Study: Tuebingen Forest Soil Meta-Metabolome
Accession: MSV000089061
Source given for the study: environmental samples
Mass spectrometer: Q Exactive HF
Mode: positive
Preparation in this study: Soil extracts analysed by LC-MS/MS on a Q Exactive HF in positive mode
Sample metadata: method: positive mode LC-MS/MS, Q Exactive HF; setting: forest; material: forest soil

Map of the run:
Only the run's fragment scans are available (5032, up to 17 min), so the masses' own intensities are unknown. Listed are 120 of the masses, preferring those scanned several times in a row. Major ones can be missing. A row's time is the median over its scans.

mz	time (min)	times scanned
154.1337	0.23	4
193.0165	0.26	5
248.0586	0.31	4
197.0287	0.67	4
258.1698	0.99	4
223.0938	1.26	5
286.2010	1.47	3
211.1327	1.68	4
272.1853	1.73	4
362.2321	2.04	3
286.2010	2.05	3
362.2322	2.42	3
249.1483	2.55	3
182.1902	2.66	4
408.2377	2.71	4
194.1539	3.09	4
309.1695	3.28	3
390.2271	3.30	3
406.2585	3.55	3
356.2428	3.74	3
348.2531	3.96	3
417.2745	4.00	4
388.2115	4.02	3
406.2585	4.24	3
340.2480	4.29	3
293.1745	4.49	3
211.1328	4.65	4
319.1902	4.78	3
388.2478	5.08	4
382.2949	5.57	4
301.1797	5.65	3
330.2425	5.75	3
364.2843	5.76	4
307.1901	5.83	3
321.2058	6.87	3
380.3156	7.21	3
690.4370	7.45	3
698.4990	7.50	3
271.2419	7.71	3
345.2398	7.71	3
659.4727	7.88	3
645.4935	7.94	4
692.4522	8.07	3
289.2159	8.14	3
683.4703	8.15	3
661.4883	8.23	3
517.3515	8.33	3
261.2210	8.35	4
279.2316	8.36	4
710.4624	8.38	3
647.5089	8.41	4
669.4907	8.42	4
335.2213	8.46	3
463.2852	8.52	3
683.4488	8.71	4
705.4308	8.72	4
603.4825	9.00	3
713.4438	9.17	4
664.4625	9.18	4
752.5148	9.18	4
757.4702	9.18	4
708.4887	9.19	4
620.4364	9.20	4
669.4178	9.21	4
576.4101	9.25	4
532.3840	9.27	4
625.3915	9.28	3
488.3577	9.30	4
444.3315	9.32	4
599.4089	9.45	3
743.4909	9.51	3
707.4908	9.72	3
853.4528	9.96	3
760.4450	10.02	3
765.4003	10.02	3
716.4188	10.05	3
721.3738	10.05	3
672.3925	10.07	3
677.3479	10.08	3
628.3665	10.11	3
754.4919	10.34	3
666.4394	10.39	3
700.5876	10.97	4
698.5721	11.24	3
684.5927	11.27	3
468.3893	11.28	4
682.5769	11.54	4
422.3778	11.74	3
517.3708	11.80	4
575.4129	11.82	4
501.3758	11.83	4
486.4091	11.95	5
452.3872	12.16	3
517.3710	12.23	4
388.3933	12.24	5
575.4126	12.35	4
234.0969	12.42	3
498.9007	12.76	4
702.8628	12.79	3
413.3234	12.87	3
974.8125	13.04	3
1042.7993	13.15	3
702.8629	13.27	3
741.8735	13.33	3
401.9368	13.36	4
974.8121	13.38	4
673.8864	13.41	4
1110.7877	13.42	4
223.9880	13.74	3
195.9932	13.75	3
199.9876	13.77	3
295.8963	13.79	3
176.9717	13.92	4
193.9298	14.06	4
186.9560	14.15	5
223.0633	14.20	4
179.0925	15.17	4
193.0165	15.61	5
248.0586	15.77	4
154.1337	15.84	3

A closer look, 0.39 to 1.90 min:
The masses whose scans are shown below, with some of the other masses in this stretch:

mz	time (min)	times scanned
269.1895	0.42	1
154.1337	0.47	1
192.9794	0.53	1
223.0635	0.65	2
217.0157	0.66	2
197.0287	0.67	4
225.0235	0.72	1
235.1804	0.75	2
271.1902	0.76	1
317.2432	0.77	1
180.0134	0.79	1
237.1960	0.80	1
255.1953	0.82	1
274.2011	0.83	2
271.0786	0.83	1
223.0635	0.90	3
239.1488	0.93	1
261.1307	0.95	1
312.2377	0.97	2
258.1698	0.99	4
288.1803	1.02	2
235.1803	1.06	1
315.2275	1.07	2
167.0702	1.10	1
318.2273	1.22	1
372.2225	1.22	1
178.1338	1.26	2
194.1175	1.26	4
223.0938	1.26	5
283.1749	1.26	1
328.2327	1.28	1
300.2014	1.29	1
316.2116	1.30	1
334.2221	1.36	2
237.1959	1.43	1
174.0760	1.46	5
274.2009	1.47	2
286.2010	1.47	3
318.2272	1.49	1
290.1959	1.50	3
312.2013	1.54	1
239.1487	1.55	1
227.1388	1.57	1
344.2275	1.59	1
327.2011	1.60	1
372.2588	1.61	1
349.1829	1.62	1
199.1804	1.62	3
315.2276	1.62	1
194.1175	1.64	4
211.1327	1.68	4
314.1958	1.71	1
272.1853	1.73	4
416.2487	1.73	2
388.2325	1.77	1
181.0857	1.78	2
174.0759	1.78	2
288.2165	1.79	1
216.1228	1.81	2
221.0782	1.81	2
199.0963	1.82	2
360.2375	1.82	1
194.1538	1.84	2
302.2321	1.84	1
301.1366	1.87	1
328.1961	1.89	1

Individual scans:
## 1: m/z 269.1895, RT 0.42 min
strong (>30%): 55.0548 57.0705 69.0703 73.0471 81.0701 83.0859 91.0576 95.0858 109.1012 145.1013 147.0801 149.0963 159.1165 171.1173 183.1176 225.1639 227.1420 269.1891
Ion formula probably C19H25O+. (p = 0.79).
Annotated peaks:
55.0548 C4H7+
57.0705 C4H9+
69.0703 C5H9+
81.0701 C6H9+
83.0859 C6H11+
95.0858 C7H11+
109.1012 C8H13+
183.1176 C14H15+
225.1639 C17H21+
269.1891 precursor

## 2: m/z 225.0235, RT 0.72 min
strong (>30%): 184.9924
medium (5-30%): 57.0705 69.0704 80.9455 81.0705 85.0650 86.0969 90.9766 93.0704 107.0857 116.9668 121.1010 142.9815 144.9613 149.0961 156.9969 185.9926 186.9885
Not annotated.

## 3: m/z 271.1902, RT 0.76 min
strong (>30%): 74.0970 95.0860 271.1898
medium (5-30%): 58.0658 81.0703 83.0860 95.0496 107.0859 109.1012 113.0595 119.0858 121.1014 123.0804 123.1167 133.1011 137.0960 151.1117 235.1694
Likely formula C15H26O4 ([M+H]+, ion C15H27O4+). (p = 0.78).
Annotated peaks:
81.0703 C6H9+
83.0860 C6H11+
95.0496 C6H7O+
95.0860 C7H11+
107.0859 C8H11+
109.1012 C8H13+
113.0595 C6H9O2+
119.0858 C9H11+
123.0804 C8H11O+
137.0960 C9H13O+
151.1117 C10H15O+
235.1694 C15H23O2+
271.1898 precursor

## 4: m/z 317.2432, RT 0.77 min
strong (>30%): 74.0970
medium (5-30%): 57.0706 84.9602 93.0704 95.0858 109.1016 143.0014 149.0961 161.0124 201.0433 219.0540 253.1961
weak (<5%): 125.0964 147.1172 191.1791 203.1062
Ion formula probably C16H33N2O4+. Another ion of the same compound would help confirm this. (p = 0.79).
Annotated peaks:
57.0706 C4H9+
74.0970 C4H12N+
93.0704 C7H9+
95.0858 C7H11+
109.1016 C8H13+
125.0964 C8H13O+
191.1791 C14H23+

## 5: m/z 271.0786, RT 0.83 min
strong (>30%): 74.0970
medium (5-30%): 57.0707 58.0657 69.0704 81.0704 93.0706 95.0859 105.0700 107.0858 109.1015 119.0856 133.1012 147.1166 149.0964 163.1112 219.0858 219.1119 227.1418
Low-mass fragments fit 119.0856 C9H11+, 107.0858 C8H11+, 105.0700 C8H9+, 81.0704 C6H9+, 69.0704 C5H9+.

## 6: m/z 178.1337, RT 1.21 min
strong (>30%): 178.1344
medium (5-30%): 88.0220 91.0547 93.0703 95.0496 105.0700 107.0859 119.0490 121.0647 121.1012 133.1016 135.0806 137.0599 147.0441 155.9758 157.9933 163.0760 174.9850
Ion formula probably C10H16N3+. This spectrum alone may not be enough to confirm it.

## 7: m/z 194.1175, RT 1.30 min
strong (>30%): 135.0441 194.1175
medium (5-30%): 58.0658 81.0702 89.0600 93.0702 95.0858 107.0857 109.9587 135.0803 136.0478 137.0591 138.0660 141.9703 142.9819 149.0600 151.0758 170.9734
Ion formula C11H16NO2+; adduct and structure open. (p = 0.94).
Annotated peaks:
58.0658 C3H8N+
81.0702 C6H9+
93.0702 C7H9+
95.0858 C7H11+
107.0857 C8H11+
135.0441 C8H7O2+
135.0803 C9H11O+
137.0591 C8H9O2+
149.0600 C9H9O2+
151.0758 C9H11O2+
194.1175 precursor

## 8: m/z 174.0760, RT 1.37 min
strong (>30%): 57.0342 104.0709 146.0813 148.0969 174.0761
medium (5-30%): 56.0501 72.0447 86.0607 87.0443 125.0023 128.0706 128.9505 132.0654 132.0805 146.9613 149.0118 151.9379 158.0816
Ion formula C7H12NO4+; adduct and structure open. (p = 0.98).
Annotated peaks:
56.0501 C3H6N+
57.0342 C3H5O+
72.0447 C3H6NO+
86.0607 C4H8NO+
87.0443 C4H7O2+
104.0709 C4H10NO2+
128.0706 C6H10NO2+
132.0654 C5H10NO3+
146.0813 C6H12NO3+
174.0761 precursor

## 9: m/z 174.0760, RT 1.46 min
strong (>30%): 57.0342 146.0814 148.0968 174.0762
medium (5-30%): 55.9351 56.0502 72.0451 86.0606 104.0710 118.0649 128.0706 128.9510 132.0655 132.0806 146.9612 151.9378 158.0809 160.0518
Ion formula C7H12NO4+; adduct and structure open. (p = 0.98).
Annotated peaks:
56.0502 C3H6N+
57.0342 C3H5O+
72.0451 C3H6NO+
86.0606 C4H8NO+
104.0710 C4H10NO2+
128.0706 C6H10NO2+
132.0655 C5H10NO3+
146.0814 C6H12NO3+
174.0762 precursor

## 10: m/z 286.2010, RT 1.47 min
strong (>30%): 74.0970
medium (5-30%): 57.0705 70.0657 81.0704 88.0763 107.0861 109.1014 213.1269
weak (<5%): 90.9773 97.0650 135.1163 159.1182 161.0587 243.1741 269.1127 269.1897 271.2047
Ion formula C15H28NO4+; adduct and structure open. (p = 1.00).
Annotated peaks:
57.0705 C4H9+
81.0704 C6H9+
97.0650 C6H9O+
107.0861 C8H11+
109.1014 C8H13+

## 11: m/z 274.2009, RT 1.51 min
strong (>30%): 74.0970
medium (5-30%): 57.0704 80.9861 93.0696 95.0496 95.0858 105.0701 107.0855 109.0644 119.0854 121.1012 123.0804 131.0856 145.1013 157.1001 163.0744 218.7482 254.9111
Ion formula C14H28NO4+; adduct and structure open. (p = 0.98).
Annotated peaks:
57.0704 C4H9+
93.0696 C7H9+
95.0496 C6H7O+
95.0858 C7H11+
105.0701 C8H9+
107.0855 C8H11+
109.0644 C7H9O+
119.0854 C9H11+
123.0804 C8H11O+

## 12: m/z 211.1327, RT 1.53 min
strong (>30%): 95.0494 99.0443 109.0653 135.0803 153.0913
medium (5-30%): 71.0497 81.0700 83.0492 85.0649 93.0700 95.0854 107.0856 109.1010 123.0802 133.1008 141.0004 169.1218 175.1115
Ion formula C12H19O3+; adduct and structure open. (p = 1.00).
Annotated peaks:
71.0497 C4H7O+
81.0700 C6H9+
83.0492 C5H7O+
85.0649 C5H9O+
93.0700 C7H9+
95.0494 C6H7O+
95.0854 C7H11+
99.0443 C5H7O2+
107.0856 C8H11+
109.0653 C7H9O+
109.1010 C8H13+
123.0802 C8H11O+
135.0803 C9H11O+
153.0913 C9H13O2+
169.1218 C10H17O2+
175.1115 C12H15O+

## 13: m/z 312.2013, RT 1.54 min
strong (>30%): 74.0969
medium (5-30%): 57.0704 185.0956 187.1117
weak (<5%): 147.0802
Ion formula probably C13H30NO7+. This spectrum alone may not be enough to confirm it. (p = 0.74).
Annotated peaks:
57.0704 C4H9+

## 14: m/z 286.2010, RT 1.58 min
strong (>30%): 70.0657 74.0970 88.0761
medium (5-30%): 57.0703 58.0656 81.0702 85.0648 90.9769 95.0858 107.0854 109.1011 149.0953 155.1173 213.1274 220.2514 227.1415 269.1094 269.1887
Ion formula C15H28NO4+; adduct and structure open. (p = 1.00).
Annotated peaks:
57.0703 C4H9+
81.0702 C6H9+
85.0648 C5H9O+
95.0858 C7H11+
107.0854 C8H11+
109.1011 C8H13+

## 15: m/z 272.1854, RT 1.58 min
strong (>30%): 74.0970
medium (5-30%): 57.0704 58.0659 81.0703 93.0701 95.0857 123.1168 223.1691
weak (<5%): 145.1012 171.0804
Ion formula C14H26NO4+; adduct and structure open. (p = 1.00).
Annotated peaks:
57.0704 C4H9+
81.0703 C6H9+
93.0701 C7H9+
95.0857 C7H11+

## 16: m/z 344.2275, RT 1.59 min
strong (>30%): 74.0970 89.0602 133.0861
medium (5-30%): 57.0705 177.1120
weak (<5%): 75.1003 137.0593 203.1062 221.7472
Ion formula C14H34NO8+; adduct and structure open. (p = 1.00). Class: Organooxygen compounds.
Annotated peaks:
57.0705 C4H9+
89.0602 C4H9O2+
137.0593 C8H9O2+
177.1120 C8H17O4+

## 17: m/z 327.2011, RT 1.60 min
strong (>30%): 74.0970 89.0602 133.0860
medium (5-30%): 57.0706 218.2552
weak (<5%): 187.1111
[M+H]+ of C14H30O8: heptaethylene glycol, OCCOCCOCCOCCOCCOCCOCCO. (p = 0.94). Class: Organooxygen compounds.
Annotated peaks:
57.0706 C4H9+
89.0602 C4H9O2+
Candidates for C14H30O8 [M+H]+, with the chance of each:
heptaethylene glycol, OCCOCCOCCOCCOCCOCCOCCO, p=0.94
other, p=0.06

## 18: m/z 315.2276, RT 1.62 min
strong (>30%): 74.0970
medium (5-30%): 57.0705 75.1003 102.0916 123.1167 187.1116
Ion formula probably C16H31N2O4+. Another ion of the same compound would help confirm this. (p = 0.78).
Annotated peaks:
57.0705 C4H9+
74.0970 C4H12N+
102.0916 C5H12NO+
187.1116 C13H15O+

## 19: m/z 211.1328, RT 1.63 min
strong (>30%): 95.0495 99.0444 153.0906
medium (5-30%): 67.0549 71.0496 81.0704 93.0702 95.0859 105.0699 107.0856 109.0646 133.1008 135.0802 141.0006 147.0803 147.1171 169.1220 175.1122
Ion formula C12H19O3+; adduct and structure open. (p = 1.00).
Annotated peaks:
67.0549 C5H7+
71.0496 C4H7O+
81.0704 C6H9+
93.0702 C7H9+
95.0495 C6H7O+
95.0859 C7H11+
99.0444 C5H7O2+
105.0699 C8H9+
107.0856 C8H11+
109.0646 C7H9O+
135.0802 C9H11O+
153.0906 C9H13O2+
169.1220 C10H17O2+
175.1122 C12H15O+

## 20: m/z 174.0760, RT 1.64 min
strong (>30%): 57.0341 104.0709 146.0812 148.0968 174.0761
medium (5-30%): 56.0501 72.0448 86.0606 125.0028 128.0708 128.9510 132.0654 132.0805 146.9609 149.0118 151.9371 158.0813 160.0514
Ion formula C7H12NO4+; adduct and structure open. (p = 0.98).
Annotated peaks:
56.0501 C3H6N+
57.0341 C3H5O+
72.0448 C3H6NO+
86.0606 C4H8NO+
104.0709 C4H10NO2+
128.0708 C6H10NO2+
132.0654 C5H10NO3+
146.0812 C6H12NO3+
174.0761 precursor

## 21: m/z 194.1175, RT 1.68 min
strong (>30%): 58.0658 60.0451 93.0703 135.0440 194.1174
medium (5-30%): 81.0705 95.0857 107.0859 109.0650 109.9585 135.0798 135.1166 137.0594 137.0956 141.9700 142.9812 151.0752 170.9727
Ion formula C11H16NO2+; adduct and structure open. (p = 0.95).
Annotated peaks:
58.0658 C3H8N+
60.0451 C2H6NO+
81.0705 C6H9+
93.0703 C7H9+
95.0857 C7H11+
107.0859 C8H11+
109.0650 C7H9O+
135.0440 C8H7O2+
135.0798 C9H11O+
137.0594 C8H9O2+
137.0956 C9H13O+
151.0752 C9H11O2+
194.1174 precursor

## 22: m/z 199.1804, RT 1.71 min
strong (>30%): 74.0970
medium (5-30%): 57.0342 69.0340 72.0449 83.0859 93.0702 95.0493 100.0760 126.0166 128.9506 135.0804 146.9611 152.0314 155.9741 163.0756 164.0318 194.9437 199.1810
Likely formula C11H22N2O ([M+H]+, ion C11H23N2O+). (p = 0.90). Class: Organic carbonic acids and derivatives.
Annotated peaks:
57.0342 C3H5O+
69.0340 C4H5O+
72.0449 C3H6NO+
74.0970 C4H12N+
83.0859 C6H11+
93.0702 C7H9+
95.0493 C6H7O+
100.0760 C5H10NO+
199.1810 precursor
Candidates for C11H22N2O [M+H]+, with the chance of each:
3-cyclohexyl-1,1-diethylurea, CCN(CC)C(=O)NC1CCCCC1, p=0.45
other, p=0.55

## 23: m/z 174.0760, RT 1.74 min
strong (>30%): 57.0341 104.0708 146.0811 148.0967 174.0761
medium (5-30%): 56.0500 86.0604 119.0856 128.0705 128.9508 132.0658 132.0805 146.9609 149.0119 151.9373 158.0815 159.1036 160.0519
Ion formula C7H12NO4+; adduct and structure open. (p = 0.98).
Annotated peaks:
56.0500 C3H6N+
57.0341 C3H5O+
86.0604 C4H8NO+
104.0708 C4H10NO2+
128.0705 C6H10NO2+
132.0658 C5H10NO3+
146.0811 C6H12NO3+
174.0761 precursor

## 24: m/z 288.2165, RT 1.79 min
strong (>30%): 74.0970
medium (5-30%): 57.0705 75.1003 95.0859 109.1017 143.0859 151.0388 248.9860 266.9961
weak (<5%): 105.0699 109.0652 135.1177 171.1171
Ion formula C15H30NO4+; adduct and structure open. (p = 1.00).
Annotated peaks:
57.0705 C4H9+
95.0859 C7H11+
105.0699 C8H9+
109.0652 C7H9O+
109.1017 C8H13+
143.0859 C11H11+

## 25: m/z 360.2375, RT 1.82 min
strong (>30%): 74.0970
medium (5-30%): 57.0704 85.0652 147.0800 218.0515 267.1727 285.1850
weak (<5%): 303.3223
Ion formula C18H34NO6+; adduct and structure open. (p = 0.96).
Annotated peaks:
57.0704 C4H9+
74.0970 C4H12N+
85.0652 C5H9O+

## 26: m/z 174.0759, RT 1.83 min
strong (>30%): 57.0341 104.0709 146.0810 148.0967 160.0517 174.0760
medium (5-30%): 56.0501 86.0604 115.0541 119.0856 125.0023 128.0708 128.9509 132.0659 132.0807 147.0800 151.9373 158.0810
Ion formula C7H12NO4+; adduct and structure open. (p = 0.98).
Annotated peaks:
56.0501 C3H6N+
57.0341 C3H5O+
86.0604 C4H8NO+
104.0709 C4H10NO2+
128.0708 C6H10NO2+
132.0659 C5H10NO3+
146.0810 C6H12NO3+
174.0760 precursor

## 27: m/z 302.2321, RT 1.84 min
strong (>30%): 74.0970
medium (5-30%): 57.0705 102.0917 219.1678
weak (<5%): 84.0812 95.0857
Ion formula C16H32NO4+; adduct and structure open. (p = 0.97).
Annotated peaks:
57.0705 C4H9+
95.0857 C7H11+

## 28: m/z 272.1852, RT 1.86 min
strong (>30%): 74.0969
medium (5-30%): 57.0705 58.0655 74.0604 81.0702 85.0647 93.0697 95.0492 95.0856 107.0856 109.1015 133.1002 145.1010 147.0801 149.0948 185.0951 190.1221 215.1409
Ion formula C14H26NO4+; adduct and structure open. (p = 0.97).
Annotated peaks:
57.0705 C4H9+
81.0702 C6H9+
85.0647 C5H9O+
93.0697 C7H9+
95.0492 C6H7O+
95.0856 C7H11+
107.0856 C8H11+
109.1015 C8H13+
190.1221 C12H16NO+

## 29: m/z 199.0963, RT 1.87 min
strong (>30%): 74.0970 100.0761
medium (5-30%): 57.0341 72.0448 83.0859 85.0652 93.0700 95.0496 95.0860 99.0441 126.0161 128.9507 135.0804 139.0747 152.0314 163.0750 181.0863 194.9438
Ion formula C10H15O4+; adduct and structure open. Some main peaks are unassigned, so the spectrum may be mixed.

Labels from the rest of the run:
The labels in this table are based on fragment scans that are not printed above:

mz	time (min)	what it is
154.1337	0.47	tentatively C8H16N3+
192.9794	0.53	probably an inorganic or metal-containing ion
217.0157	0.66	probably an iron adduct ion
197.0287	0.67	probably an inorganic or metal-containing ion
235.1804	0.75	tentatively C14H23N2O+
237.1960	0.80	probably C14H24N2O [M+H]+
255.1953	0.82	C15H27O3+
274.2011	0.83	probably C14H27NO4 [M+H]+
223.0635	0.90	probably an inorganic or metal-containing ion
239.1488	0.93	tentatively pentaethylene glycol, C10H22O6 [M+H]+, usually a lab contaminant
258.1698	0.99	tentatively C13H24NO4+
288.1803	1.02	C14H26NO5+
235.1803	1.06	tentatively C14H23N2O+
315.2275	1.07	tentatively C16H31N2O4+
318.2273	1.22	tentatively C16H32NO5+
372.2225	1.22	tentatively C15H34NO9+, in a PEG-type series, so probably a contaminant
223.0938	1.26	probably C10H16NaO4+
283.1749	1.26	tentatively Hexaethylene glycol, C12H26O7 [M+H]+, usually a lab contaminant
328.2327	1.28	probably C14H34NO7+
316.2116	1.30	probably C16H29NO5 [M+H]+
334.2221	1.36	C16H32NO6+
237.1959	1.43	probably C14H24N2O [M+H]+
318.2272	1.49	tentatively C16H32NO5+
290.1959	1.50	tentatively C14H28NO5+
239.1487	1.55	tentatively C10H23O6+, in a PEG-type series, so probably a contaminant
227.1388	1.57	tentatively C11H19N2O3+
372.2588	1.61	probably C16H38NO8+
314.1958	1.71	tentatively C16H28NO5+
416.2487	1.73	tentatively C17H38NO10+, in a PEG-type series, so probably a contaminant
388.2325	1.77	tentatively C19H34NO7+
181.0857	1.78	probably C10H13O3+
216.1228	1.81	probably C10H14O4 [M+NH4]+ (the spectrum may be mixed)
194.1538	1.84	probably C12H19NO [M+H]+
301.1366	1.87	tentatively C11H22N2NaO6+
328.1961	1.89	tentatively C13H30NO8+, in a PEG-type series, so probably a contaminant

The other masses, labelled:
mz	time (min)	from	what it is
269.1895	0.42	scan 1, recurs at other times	tentatively C19H25O+ (perhaps background, or a peak's tail)
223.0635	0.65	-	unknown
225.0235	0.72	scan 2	unknown
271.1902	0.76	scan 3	probably C15H26O4 [M+H]+
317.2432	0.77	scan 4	tentatively C16H33N2O4+
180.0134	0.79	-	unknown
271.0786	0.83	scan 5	unknown
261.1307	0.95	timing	probably [M+Na]+ of the molecule that gives 239.1488 (tentatively pentaethylene glycol), usually a lab contaminant
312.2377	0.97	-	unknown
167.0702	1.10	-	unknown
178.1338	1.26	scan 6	tentatively C10H16N3+
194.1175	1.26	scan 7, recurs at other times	C11H16NO2+ (perhaps background, or a peak's tail)
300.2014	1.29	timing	probably [M+NH4]+ of the molecule that gives 283.1749 (tentatively Hexaethylene glycol), usually a lab contaminant
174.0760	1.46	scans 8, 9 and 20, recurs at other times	C7H12NO4+ (perhaps background, or a peak's tail)
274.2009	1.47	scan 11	C14H28NO4+
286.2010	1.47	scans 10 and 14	C15H28NO4+
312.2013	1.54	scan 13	tentatively C13H30NO7+
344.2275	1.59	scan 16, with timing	probably [M+NH4]+ of the molecule that gives 327.2011 (heptaethylene glycol), usually a lab contaminant
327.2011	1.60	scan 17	heptaethylene glycol, C14H30O8 [M+H]+, usually a lab contaminant
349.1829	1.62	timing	probably [M+Na]+ of the molecule that gives 327.2011 (heptaethylene glycol), usually a lab contaminant
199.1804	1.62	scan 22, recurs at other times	probably C11H22N2O [M+H]+ (perhaps background, or a peak's tail)
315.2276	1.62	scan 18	tentatively C16H31N2O4+
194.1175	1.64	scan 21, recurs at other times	C11H16NO2+ (perhaps background, or a peak's tail)
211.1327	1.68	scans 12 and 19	C12H19O3+
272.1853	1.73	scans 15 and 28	C14H26NO4+
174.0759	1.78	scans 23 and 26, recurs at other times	C7H12NO4+ (perhaps background, or a peak's tail)
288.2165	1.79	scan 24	C15H30NO4+
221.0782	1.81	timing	probably [M+Na]+ of the molecule that gives 216.1228 (C10H14O4)
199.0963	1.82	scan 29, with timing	probably [M+H]+ of the molecule that gives 216.1228 (C10H14O4)
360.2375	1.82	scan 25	C18H34NO6+
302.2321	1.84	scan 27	C16H32NO4+

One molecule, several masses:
- At 0.93 min, 2 masses probably come from one molecule, tentatively pentaethylene glycol (C10H22O6), usually a lab contaminant: 239.1488 [M+H]+ and 261.1307 [M+Na]+.
- At 1.26 min, 2 masses probably come from one molecule, tentatively Hexaethylene glycol (C12H26O7), usually a lab contaminant: 283.1749 [M+H]+ and 300.2014 [M+NH4]+.
- At 1.60 min, 3 masses probably come from one molecule, heptaethylene glycol (C14H30O8), usually a lab contaminant: 327.2011 [M+H]+, 349.1829 [M+Na]+ and 344.2275 [M+NH4]+.
- At 1.81 min, 3 masses probably come from one molecule, C10H14O4: 216.1228 [M+NH4]+, 199.0963 [M+H]+ and 221.0782 [M+Na]+.